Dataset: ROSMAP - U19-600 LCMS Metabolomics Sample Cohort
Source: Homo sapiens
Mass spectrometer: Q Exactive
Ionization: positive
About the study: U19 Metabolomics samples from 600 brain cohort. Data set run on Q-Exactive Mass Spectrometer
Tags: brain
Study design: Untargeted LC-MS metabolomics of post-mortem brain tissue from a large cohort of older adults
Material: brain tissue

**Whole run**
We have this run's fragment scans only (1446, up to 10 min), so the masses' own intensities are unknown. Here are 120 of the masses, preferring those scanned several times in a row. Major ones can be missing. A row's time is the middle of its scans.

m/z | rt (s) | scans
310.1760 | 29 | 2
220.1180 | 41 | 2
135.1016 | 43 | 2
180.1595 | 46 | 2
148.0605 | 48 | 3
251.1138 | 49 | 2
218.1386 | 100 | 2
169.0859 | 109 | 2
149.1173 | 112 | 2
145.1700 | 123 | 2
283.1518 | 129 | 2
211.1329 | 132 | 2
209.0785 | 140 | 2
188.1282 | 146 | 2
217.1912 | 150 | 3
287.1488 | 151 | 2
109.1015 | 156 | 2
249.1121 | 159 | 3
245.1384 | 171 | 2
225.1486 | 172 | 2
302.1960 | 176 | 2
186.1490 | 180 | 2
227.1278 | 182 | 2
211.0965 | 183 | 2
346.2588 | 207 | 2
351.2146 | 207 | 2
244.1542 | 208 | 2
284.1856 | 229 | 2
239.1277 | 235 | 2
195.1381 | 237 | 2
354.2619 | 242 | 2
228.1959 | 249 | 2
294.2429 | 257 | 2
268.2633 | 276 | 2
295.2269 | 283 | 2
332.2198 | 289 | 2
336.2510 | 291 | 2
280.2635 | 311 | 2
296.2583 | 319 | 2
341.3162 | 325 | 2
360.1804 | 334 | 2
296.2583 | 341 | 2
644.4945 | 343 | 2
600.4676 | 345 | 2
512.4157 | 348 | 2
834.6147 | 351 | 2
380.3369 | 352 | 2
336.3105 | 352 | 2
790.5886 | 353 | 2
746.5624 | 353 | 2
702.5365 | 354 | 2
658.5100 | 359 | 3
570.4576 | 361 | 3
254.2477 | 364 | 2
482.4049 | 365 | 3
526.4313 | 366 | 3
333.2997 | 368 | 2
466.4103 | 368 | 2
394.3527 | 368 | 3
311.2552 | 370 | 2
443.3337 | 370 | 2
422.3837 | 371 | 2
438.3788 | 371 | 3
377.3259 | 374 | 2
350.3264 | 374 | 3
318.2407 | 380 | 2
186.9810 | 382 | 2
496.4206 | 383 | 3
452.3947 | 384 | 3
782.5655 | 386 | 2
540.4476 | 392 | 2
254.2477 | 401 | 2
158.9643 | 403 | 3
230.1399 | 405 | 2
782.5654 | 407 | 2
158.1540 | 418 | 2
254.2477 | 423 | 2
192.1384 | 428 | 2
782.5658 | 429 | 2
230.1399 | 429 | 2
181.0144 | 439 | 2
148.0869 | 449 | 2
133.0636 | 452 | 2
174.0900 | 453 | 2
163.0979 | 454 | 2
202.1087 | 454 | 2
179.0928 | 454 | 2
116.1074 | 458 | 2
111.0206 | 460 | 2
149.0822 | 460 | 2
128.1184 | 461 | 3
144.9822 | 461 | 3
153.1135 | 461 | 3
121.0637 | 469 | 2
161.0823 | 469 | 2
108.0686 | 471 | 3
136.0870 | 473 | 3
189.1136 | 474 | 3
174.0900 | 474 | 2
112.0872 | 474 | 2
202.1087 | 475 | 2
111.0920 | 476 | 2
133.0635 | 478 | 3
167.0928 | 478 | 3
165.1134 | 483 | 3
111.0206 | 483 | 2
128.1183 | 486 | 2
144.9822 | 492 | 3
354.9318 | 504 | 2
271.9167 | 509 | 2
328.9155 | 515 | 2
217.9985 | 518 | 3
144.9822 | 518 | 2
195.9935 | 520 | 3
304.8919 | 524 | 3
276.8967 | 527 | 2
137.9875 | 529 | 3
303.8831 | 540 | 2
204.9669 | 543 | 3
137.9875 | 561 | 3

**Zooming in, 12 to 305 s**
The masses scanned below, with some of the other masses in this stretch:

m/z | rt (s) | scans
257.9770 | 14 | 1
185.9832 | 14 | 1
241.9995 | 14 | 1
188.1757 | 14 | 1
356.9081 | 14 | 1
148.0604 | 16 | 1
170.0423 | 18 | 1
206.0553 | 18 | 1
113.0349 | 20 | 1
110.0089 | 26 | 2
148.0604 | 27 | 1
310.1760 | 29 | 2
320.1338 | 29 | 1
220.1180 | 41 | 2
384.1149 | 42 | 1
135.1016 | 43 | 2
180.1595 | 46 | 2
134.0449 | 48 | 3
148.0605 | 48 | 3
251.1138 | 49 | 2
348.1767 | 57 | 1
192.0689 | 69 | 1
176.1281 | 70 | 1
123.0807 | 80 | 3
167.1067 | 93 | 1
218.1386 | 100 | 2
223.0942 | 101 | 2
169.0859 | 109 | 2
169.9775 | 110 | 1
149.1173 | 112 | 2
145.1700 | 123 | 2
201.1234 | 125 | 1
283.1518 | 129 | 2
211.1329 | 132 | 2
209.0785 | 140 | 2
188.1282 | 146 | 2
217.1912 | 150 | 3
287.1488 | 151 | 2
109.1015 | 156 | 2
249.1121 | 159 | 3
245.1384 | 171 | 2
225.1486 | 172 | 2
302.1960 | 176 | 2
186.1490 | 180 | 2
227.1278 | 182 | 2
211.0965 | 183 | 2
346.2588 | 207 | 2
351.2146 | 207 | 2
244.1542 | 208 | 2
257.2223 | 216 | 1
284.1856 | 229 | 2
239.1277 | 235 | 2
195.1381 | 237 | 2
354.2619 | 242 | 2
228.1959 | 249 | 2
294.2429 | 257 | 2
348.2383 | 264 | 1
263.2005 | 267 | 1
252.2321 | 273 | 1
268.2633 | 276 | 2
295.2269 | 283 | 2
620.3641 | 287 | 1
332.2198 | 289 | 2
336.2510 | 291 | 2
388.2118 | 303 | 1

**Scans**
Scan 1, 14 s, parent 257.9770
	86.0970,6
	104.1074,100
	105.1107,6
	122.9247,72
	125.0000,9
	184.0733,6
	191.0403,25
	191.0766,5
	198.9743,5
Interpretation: Likely inorganic or metal-containing ion. This scan alone may not settle the call.

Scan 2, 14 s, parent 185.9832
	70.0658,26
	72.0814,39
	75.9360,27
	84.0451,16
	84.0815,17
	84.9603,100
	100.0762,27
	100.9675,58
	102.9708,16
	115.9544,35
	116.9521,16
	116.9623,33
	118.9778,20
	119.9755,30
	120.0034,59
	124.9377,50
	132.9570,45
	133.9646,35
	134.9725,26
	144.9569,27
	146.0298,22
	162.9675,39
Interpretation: Likely inorganic or metal-containing ion.

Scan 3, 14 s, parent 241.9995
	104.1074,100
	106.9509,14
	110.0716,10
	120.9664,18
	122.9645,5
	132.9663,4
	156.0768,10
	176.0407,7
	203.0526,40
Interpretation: Likely inorganic or metal-containing ion. This scan alone may not settle the call.

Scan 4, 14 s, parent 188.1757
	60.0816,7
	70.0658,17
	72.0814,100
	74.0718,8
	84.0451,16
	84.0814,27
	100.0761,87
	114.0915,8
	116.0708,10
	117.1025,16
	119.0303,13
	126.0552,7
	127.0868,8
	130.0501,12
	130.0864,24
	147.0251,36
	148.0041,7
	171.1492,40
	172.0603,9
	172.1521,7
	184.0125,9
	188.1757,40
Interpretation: Likely N1-Acetylspermidine, CC(=O)NCCCNCCCCN (C9H21N3O, [M+H]+). Class: Carboximidic acids and derivatives.
Candidates for C9H21N3O [M+H]+, with the chance of each: N1-Acetylspermidine, CC(=O)NCCCNCCCCN: 0.76; N8-Acetylspermidine, CC(=O)NCCCCNCCCN: 0.03; not listed: 0.21
Annotated peaks: m/z 60.0816 C3H10N+ (loss of C6H12N2O); m/z 70.0658 C4H8N+ (loss of C5H14N2O); m/z 72.0814 C4H10N+ (piece *CCCCN); m/z 84.0451 C4H6NO+; m/z 84.0814 C5H10N+ (loss of C4H12N2O); m/z 100.0761 C5H10NO+ (piece *CCCNC(C)=O); m/z 114.0915 C6H12NO+ (loss of C3H10N2); m/z 117.1025 C5H13N2O+ (piece *NCCCNC(C)=O); m/z 171.1492 C9H19N2O+ (loss of NH3); m/z 188.1757 C9H22N3O+ precursor

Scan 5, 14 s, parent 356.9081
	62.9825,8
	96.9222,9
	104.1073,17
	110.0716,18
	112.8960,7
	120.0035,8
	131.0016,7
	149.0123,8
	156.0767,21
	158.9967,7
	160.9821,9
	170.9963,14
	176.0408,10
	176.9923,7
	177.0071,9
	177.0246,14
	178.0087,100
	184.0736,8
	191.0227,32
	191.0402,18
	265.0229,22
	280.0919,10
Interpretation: By mass alone: 156.0767 C6H10N3O2+, 110.0716 C5H8N3+, 104.1073 C5H14NO+. Possible markers: 110.0716 (histidine immonium), 104.1073 (choline). Formula: undetermined. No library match.

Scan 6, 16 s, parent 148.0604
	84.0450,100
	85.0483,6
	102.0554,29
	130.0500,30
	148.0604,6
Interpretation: glutamic acid, C5H9NO4, [M+H]+, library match (level 2). SMILES NC(CCC(=O)O)C(=O)O. Class: Organic acids and derivatives > Carboxylic acids and derivatives.
Annotated peaks: m/z 84.0450 C4H6NO+ (loss of CH2O2 + H2O); m/z 102.0554 C4H8NO2+ (loss of CH2O2); m/z 130.0500 C5H8NO3+ (loss of H2O); m/z 148.0604 C5H10NO4+ precursor

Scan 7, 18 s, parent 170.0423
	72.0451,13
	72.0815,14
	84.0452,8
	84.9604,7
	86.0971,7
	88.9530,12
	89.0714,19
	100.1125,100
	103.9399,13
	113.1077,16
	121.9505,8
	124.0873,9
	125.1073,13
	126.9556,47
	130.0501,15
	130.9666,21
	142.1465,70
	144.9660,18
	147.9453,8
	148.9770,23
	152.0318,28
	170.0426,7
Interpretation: Appears at about the same time as scan 6, and the two masses fit one molecule, C5H9NO4, as [M+H]+ there and [M+Na]+ here. The ion is then C5H9NNaO4+.

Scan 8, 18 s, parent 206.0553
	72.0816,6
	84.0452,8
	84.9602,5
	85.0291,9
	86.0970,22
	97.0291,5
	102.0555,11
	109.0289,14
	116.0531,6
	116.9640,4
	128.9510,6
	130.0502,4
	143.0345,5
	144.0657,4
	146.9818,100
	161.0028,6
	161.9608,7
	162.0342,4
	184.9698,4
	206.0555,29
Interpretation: Tentatively Phosphocholine, C[N+](C)(C)CCOP(=O)([O-])O (C5H14NO4P, [M+Na]+).
Candidates for C5H14NO4P [M+Na]+, with the chance of each: Phosphocholine, C[N+](C)(C)CCOP(=O)([O-])O: 0.56; not listed: 0.44
Annotated peaks: m/z 72.0816 C4H10N+ (loss of CH4NaO4P); m/z 84.0452 C4H6NO+; m/z 86.0970 C5H12N+ (loss of H2NaO4P); m/z 146.9818 C2H5NaO4P+ (loss of C3H9N); m/z 206.0555 C5H14NNaO4P+ precursor

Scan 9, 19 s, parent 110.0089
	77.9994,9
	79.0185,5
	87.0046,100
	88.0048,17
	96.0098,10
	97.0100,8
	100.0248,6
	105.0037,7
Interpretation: Likely magnesium adduct ion: MgC3H4NO2+.

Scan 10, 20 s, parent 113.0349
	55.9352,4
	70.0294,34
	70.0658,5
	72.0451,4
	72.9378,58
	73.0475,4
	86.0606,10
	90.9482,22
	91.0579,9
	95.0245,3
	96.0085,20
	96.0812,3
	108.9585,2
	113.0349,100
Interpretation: The ion is C4H5N2O2+.

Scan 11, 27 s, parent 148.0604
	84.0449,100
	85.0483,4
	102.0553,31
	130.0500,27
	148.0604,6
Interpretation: glutamic acid, C5H9NO4, [M+H]+, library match (level 2). SMILES NC(CCC(=O)O)C(=O)O Stereochemistry is not determined. (Organic acids and derivatives > Carboxylic acids and derivatives).
Annotated peaks: m/z 84.0449 C4H6NO+ (loss of CH2O2 + H2O); m/z 102.0553 C4H8NO2+ (loss of CH2O2); m/z 130.0500 C5H8NO3+ (loss of H2O); m/z 148.0604 C5H10NO4+ precursor

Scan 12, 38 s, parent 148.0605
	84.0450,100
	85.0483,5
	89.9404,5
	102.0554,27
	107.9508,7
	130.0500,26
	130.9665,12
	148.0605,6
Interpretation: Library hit: glutamic acid; C5H9NO4; [M+H]+; NC(CCC(=O)O)C(=O)O. No standard was run, so an isomer is possible. Class: Organic acids and derivatives > Carboxylic acids and derivatives.
Annotated peaks: m/z 84.0450 C4H6NO+ (loss of CH2O2 + H2O); m/z 102.0554 C4H8NO2+ (loss of CH2O2); m/z 130.0500 C5H8NO3+ (loss of H2O); m/z 148.0605 C5H10NO4+ precursor

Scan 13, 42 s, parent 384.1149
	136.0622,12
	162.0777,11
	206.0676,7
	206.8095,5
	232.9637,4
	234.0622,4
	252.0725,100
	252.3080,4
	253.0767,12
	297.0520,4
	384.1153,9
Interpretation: Likely S-N6-succinyladenosine, O=C(O)CC(Nc1ncnc2c1ncn2C1OC(CO)C(O)C1O)C(=O)O (C14H17N5O8, [M+H]+). This scan alone may not settle the call.
Candidates for C14H17N5O8 [M+H]+, with the chance of each: S-N6-succinyladenosine, O=C(O)CC(Nc1ncnc2c1ncn2C1OC(CO)C(O)C1O)C(=O)O: 0.87; not listed: 0.13
Annotated peaks: m/z 136.0622 C5H6N5+ protonated adenine; m/z 162.0777 C7H8N5+; m/z 206.0676 C8H8N5O2+ (loss of C6H10O6); m/z 384.1153 C14H18N5O8+ precursor

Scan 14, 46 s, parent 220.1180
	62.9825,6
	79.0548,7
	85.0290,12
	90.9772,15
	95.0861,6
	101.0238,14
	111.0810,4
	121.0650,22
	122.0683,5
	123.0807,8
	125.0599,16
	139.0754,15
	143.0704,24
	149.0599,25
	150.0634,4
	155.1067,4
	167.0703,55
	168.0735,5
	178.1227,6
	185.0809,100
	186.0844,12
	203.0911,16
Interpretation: Ion C9H18NO5+, likely [M+NH4]+ of C9H14O5; structure open.
Candidates for C9H14O5 [M+NH4]+, with the chance of each: 3-hydroxy-4-(6-oxooxan-2-yl)butanoic acid, O=C(O)CC(O)CC1CCCC(=O)O1: 0.04; 4-oxononanedioic acid, O=C(O)CCCCC(=O)CCC(=O)O: 0.04; O=C(O)CCC1CCC(CC(=O)O)O1 (in silico): 0.03; not listed: 0.89
Annotated peaks: m/z 79.0548 C6H7+; m/z 85.0290 C4H5O2+ (loss of C5H13NO3); m/z 95.0861 C7H11+ (loss of C2H7NO5); m/z 101.0238 C4H5O3+ (loss of C5H13NO2); m/z 111.0810 C7H11O+ (loss of C2H7NO4); m/z 121.0650 C8H9O+; m/z 123.0807 C8H11O+; m/z 125.0599 C7H9O2+; m/z 139.0754 C8H11O2+; m/z 143.0704 C7H11O3+ (loss of C2H7NO2); m/z 149.0599 C9H9O2+; m/z 167.0703 C9H11O3+ (loss of 2 H2O + NH3); m/z 185.0809 C9H13O4+ (loss of H2O + NH3); m/z 203.0911 C9H15O5+ (loss of NH3)

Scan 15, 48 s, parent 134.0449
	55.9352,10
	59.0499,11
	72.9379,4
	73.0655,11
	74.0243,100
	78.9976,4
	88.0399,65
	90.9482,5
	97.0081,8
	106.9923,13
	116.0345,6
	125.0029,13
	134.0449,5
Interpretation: C4H7NO4, seen as [M+H]+; assigned to Aspartic acid, NC(CC(=O)O)C(=O)O. Class: Carboxylic acids and derivatives.
Candidates for C4H7NO4 [M+H]+, with the chance of each: Aspartic acid, NC(CC(=O)O)C(=O)O: 0.95; not listed: 0.05
Annotated peaks: m/z 59.0499 C3H7O+ (loss of CHNO3); m/z 74.0243 C2H4NO2+ (loss of C2H4O2); m/z 88.0399 C3H6NO2+ (loss of CH2O2); m/z 116.0345 C4H6NO3+ (loss of H2O); m/z 134.0449 C4H8NO4+ precursor

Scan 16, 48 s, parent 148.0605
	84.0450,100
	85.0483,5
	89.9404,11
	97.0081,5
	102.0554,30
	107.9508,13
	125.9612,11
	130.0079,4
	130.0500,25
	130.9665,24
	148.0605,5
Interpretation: C5H9NO4, seen as [M+H]+; assigned to glutamic acid, NC(CCC(=O)O)C(=O)O. Class: Carboxylic acids and derivatives.
Candidates for C5H9NO4 [M+H]+, with the chance of each: glutamic acid, NC(CCC(=O)O)C(=O)O: 0.94; not listed: 0.06
Annotated peaks: m/z 84.0450 C4H6NO+ (loss of CH2O2 + H2O); m/z 102.0554 C4H8NO2+ (loss of CH2O2); m/z 130.0500 C5H8NO3+ (loss of H2O); m/z 148.0605 C5H10NO4+ precursor

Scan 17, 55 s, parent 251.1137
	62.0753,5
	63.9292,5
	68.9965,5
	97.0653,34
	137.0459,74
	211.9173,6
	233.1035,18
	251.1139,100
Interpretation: Ion C11H15N4O3+, likely [M+H]+ of C11H14N4O3; structure open.
Candidates for C11H14N4O3 [M+H]+, with the chance of each: O=C(O)CCCCCn1cnc2c(=O)[nH]cnc21 (in silico): 0.15; Aristeromycin M, CC1CC(n2cnc3c(=O)[nH]cnc32)C(O)C1O: 0.10; not listed: 0.75
Annotated peaks: m/z 68.9965 C3HO2+ (loss of C8H14N4O); m/z 97.0653 C6H9O+ (loss of C5H6N4O2); m/z 137.0459 C5H5N4O+ (loss of C6H10O2); m/z 233.1035 C11H13N4O2+ (loss of H2O); m/z 251.1139 C11H15N4O3+ precursor

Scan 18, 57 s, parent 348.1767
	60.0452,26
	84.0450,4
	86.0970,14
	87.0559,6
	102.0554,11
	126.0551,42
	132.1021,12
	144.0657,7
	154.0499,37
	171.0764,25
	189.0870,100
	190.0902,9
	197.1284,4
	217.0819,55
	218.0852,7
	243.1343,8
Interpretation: Ion C14H26N3O7+, likely [M+H]+ of C14H25N3O7; structure open. Class: Carboxylic acids and derivatives.
Candidates for C14H25N3O7 [M+H]+, with the chance of each: Ser-Glu-Leu, CC(C)CC(NC(=O)C(CCC(=O)O)NC(=O)C(N)CO)C(=O)O: 0.24; Ser-Glu-Ile, CCC(C)C(NC(=O)C(CCC(=O)O)NC(=O)C(N)CO)C(=O)O: 0.07; not listed: 0.69
Annotated peaks: m/z 60.0452 C2H6NO+; m/z 84.0450 C4H6NO+; m/z 86.0970 C5H12N+; m/z 87.0559 C3H7N2O+; m/z 102.0554 C4H8NO2+; m/z 126.0551 C6H8NO2+; m/z 132.1021 C6H14NO2+; m/z 144.0657 C6H10NO3+; m/z 154.0499 C7H8NO3+ (loss of C7H18N2O4); m/z 171.0764 C7H11N2O3+ (loss of C7H15NO4); m/z 189.0870 C7H13N2O4+ (loss of C7H13NO3); m/z 197.1284 C10H17N2O2+ (loss of C4H9NO5); m/z 217.0819 C8H13N2O5+ (loss of C6H13NO2); m/z 243.1343 C11H19N2O4+ (loss of C3H7NO3)

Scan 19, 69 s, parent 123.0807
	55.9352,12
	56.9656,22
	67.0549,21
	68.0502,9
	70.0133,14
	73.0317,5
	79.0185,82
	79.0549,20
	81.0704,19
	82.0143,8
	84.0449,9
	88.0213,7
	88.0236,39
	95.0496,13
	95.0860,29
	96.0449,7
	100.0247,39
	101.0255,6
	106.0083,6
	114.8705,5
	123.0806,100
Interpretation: Ion C8H11O+, likely [M+H]+ of C8H10O; structure open.
Annotated peaks: m/z 67.0549 C5H7+ (loss of C3H4O); m/z 79.0185 C5H3O+ (loss of C3H8); m/z 79.0549 C6H7+ (loss of C2H4O); m/z 81.0704 C6H9+ (loss of C2H2O); m/z 95.0496 C6H7O+ (loss of C2H4); m/z 95.0860 C7H11+ (loss of CO); m/z 123.0806 C8H11O+ precursor

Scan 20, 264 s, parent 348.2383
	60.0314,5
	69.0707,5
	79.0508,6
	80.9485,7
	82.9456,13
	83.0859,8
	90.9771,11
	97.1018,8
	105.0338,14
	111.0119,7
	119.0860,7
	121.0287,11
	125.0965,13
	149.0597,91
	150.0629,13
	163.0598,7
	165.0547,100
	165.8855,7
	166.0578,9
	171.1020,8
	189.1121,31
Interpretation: Ion C17H34NO6+, likely [M+NH4]+ of C17H30O6; structure open.
Annotated peaks: m/z 69.0707 C5H9+; m/z 83.0859 C6H11+; m/z 97.1018 C7H13+; m/z 105.0338 C7H5O+; m/z 119.0860 C9H11+; m/z 121.0287 C7H5O2+; m/z 125.0965 C8H13O+; m/z 149.0597 C9H9O2+; m/z 163.0598 C6H11O5+ (loss of C11H23NO); m/z 165.0547 C9H9O3+; m/z 171.1020 C9H15O3+ (loss of C8H19NO3); m/z 189.1121 C9H17O4+ (loss of C8H17NO2)

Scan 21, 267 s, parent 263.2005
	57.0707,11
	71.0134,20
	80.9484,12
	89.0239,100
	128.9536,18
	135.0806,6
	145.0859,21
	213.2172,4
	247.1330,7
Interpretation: The ion is C17H27O2+. This scan alone may not settle the call. Some main peaks are unassigned, so the spectrum may be mixed.

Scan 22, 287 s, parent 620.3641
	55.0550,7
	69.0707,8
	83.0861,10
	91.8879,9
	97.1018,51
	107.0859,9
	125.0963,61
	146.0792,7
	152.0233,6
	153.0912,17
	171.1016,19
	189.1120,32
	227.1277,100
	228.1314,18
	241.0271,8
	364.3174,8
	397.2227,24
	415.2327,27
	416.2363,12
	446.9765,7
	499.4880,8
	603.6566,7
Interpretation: Ion formula probably C30H54NO12+.
Annotated peaks: m/z 55.0550 C4H7+; m/z 69.0707 C5H9+; m/z 83.0861 C6H11+; m/z 97.1018 C7H13+; m/z 107.0859 C8H11+; m/z 125.0963 C8H13O+; m/z 153.0912 C9H13O2+; m/z 171.1016 C9H15O3+; m/z 189.1120 C9H17O4+; m/z 227.1277 C12H19O4+; m/z 397.2227 C21H33O7+; m/z 415.2327 C21H35O8+

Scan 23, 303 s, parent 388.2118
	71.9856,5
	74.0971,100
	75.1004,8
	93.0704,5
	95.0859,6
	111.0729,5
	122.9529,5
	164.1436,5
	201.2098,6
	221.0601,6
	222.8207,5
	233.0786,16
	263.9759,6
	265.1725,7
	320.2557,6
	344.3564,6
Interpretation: By mass alone: 164.1436 C11H18N+, 95.0859 C7H11+, 93.0704 C7H9+. Formula: undetermined. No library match.

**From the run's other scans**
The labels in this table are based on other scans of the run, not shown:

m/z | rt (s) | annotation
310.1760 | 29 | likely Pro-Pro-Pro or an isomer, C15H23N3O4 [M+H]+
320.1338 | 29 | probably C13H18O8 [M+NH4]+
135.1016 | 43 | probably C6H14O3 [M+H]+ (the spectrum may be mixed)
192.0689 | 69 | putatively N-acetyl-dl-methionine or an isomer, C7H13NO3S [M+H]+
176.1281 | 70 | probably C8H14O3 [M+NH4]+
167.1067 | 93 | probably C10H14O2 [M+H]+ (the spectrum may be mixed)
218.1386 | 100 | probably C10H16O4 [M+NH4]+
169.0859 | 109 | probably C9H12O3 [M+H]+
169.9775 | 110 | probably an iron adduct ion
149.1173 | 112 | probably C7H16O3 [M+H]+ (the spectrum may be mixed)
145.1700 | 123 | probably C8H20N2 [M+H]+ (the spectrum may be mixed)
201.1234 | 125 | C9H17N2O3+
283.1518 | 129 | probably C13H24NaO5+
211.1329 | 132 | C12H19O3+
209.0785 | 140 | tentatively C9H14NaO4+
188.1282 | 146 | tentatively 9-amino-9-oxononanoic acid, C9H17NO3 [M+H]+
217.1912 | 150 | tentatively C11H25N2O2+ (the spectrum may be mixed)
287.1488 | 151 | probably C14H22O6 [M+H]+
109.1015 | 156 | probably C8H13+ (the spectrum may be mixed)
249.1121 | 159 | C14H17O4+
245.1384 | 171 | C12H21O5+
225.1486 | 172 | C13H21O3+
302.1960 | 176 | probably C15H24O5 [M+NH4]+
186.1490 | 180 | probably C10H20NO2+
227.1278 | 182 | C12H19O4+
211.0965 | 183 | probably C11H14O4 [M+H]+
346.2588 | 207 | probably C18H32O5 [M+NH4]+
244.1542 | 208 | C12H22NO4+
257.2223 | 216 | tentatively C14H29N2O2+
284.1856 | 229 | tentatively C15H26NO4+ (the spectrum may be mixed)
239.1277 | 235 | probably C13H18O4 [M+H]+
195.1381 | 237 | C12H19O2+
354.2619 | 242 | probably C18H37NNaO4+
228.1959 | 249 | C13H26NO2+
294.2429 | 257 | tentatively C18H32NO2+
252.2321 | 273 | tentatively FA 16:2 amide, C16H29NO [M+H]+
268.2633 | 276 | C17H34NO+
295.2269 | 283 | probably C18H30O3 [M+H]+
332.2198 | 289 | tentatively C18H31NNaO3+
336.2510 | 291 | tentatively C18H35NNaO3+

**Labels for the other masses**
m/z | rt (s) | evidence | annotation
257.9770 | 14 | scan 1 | probably an inorganic or metal-containing ion
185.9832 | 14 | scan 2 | probably an inorganic or metal-containing ion
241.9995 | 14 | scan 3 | probably an inorganic or metal-containing ion
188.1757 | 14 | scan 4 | likely N1-Acetylspermidine, C9H21N3O [M+H]+
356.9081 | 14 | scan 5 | unknown
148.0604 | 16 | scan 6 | putatively glutamic acid, C5H9NO4 [M+H]+
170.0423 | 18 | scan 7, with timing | probably [M+Na]+ of the molecule that gives 148.0604 (putatively glutamic acid)
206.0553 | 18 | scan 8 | tentatively Phosphocholine, C5H14NO4P [M+Na]+
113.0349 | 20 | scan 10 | probably C4H5N2O2+
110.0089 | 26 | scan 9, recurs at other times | probably a magnesium adduct ion (perhaps background, or a peak's tail)
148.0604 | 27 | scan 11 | putatively glutamic acid, C5H9NO4 [M+H]+
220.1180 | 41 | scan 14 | probably C9H14O5 [M+NH4]+
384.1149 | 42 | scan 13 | likely S-N6-succinyladenosine, C14H17N5O8 [M+H]+
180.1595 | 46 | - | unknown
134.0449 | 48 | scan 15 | Aspartic acid, C4H7NO4 [M+H]+
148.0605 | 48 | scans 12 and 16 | putatively glutamic acid, C5H9NO4 [M+H]+
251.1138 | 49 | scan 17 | probably C11H14N4O3 [M+H]+
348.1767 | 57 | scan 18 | probably C14H25N3O7 [M+H]+
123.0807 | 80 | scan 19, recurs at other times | probably C8H10O [M+H]+ (perhaps background, or a peak's tail)
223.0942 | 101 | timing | probably [M+Na]+ of the molecule that gives 218.1386 (C10H16O4)
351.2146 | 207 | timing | probably [M+Na]+ of the molecule that gives 346.2588 (C18H32O5)
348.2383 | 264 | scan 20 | probably C17H30O6 [M+NH4]+
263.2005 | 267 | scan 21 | probably C17H27O2+ (the spectrum may be mixed)
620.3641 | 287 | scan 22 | tentatively C30H54NO12+
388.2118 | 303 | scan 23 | unknown

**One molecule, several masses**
- At 16 s, 2 masses probably come from one molecule, putatively glutamic acid (C5H9NO4): 148.0604 [M+H]+ and 170.0423 [M+Na]+.
- At 100 s, 2 masses probably come from one molecule, C10H16O4: 218.1386 [M+NH4]+ and 223.0942 [M+Na]+.
- At 207 s, 2 masses probably come from one molecule, C18H32O5: 346.2588 [M+NH4]+ and 351.2146 [M+Na]+.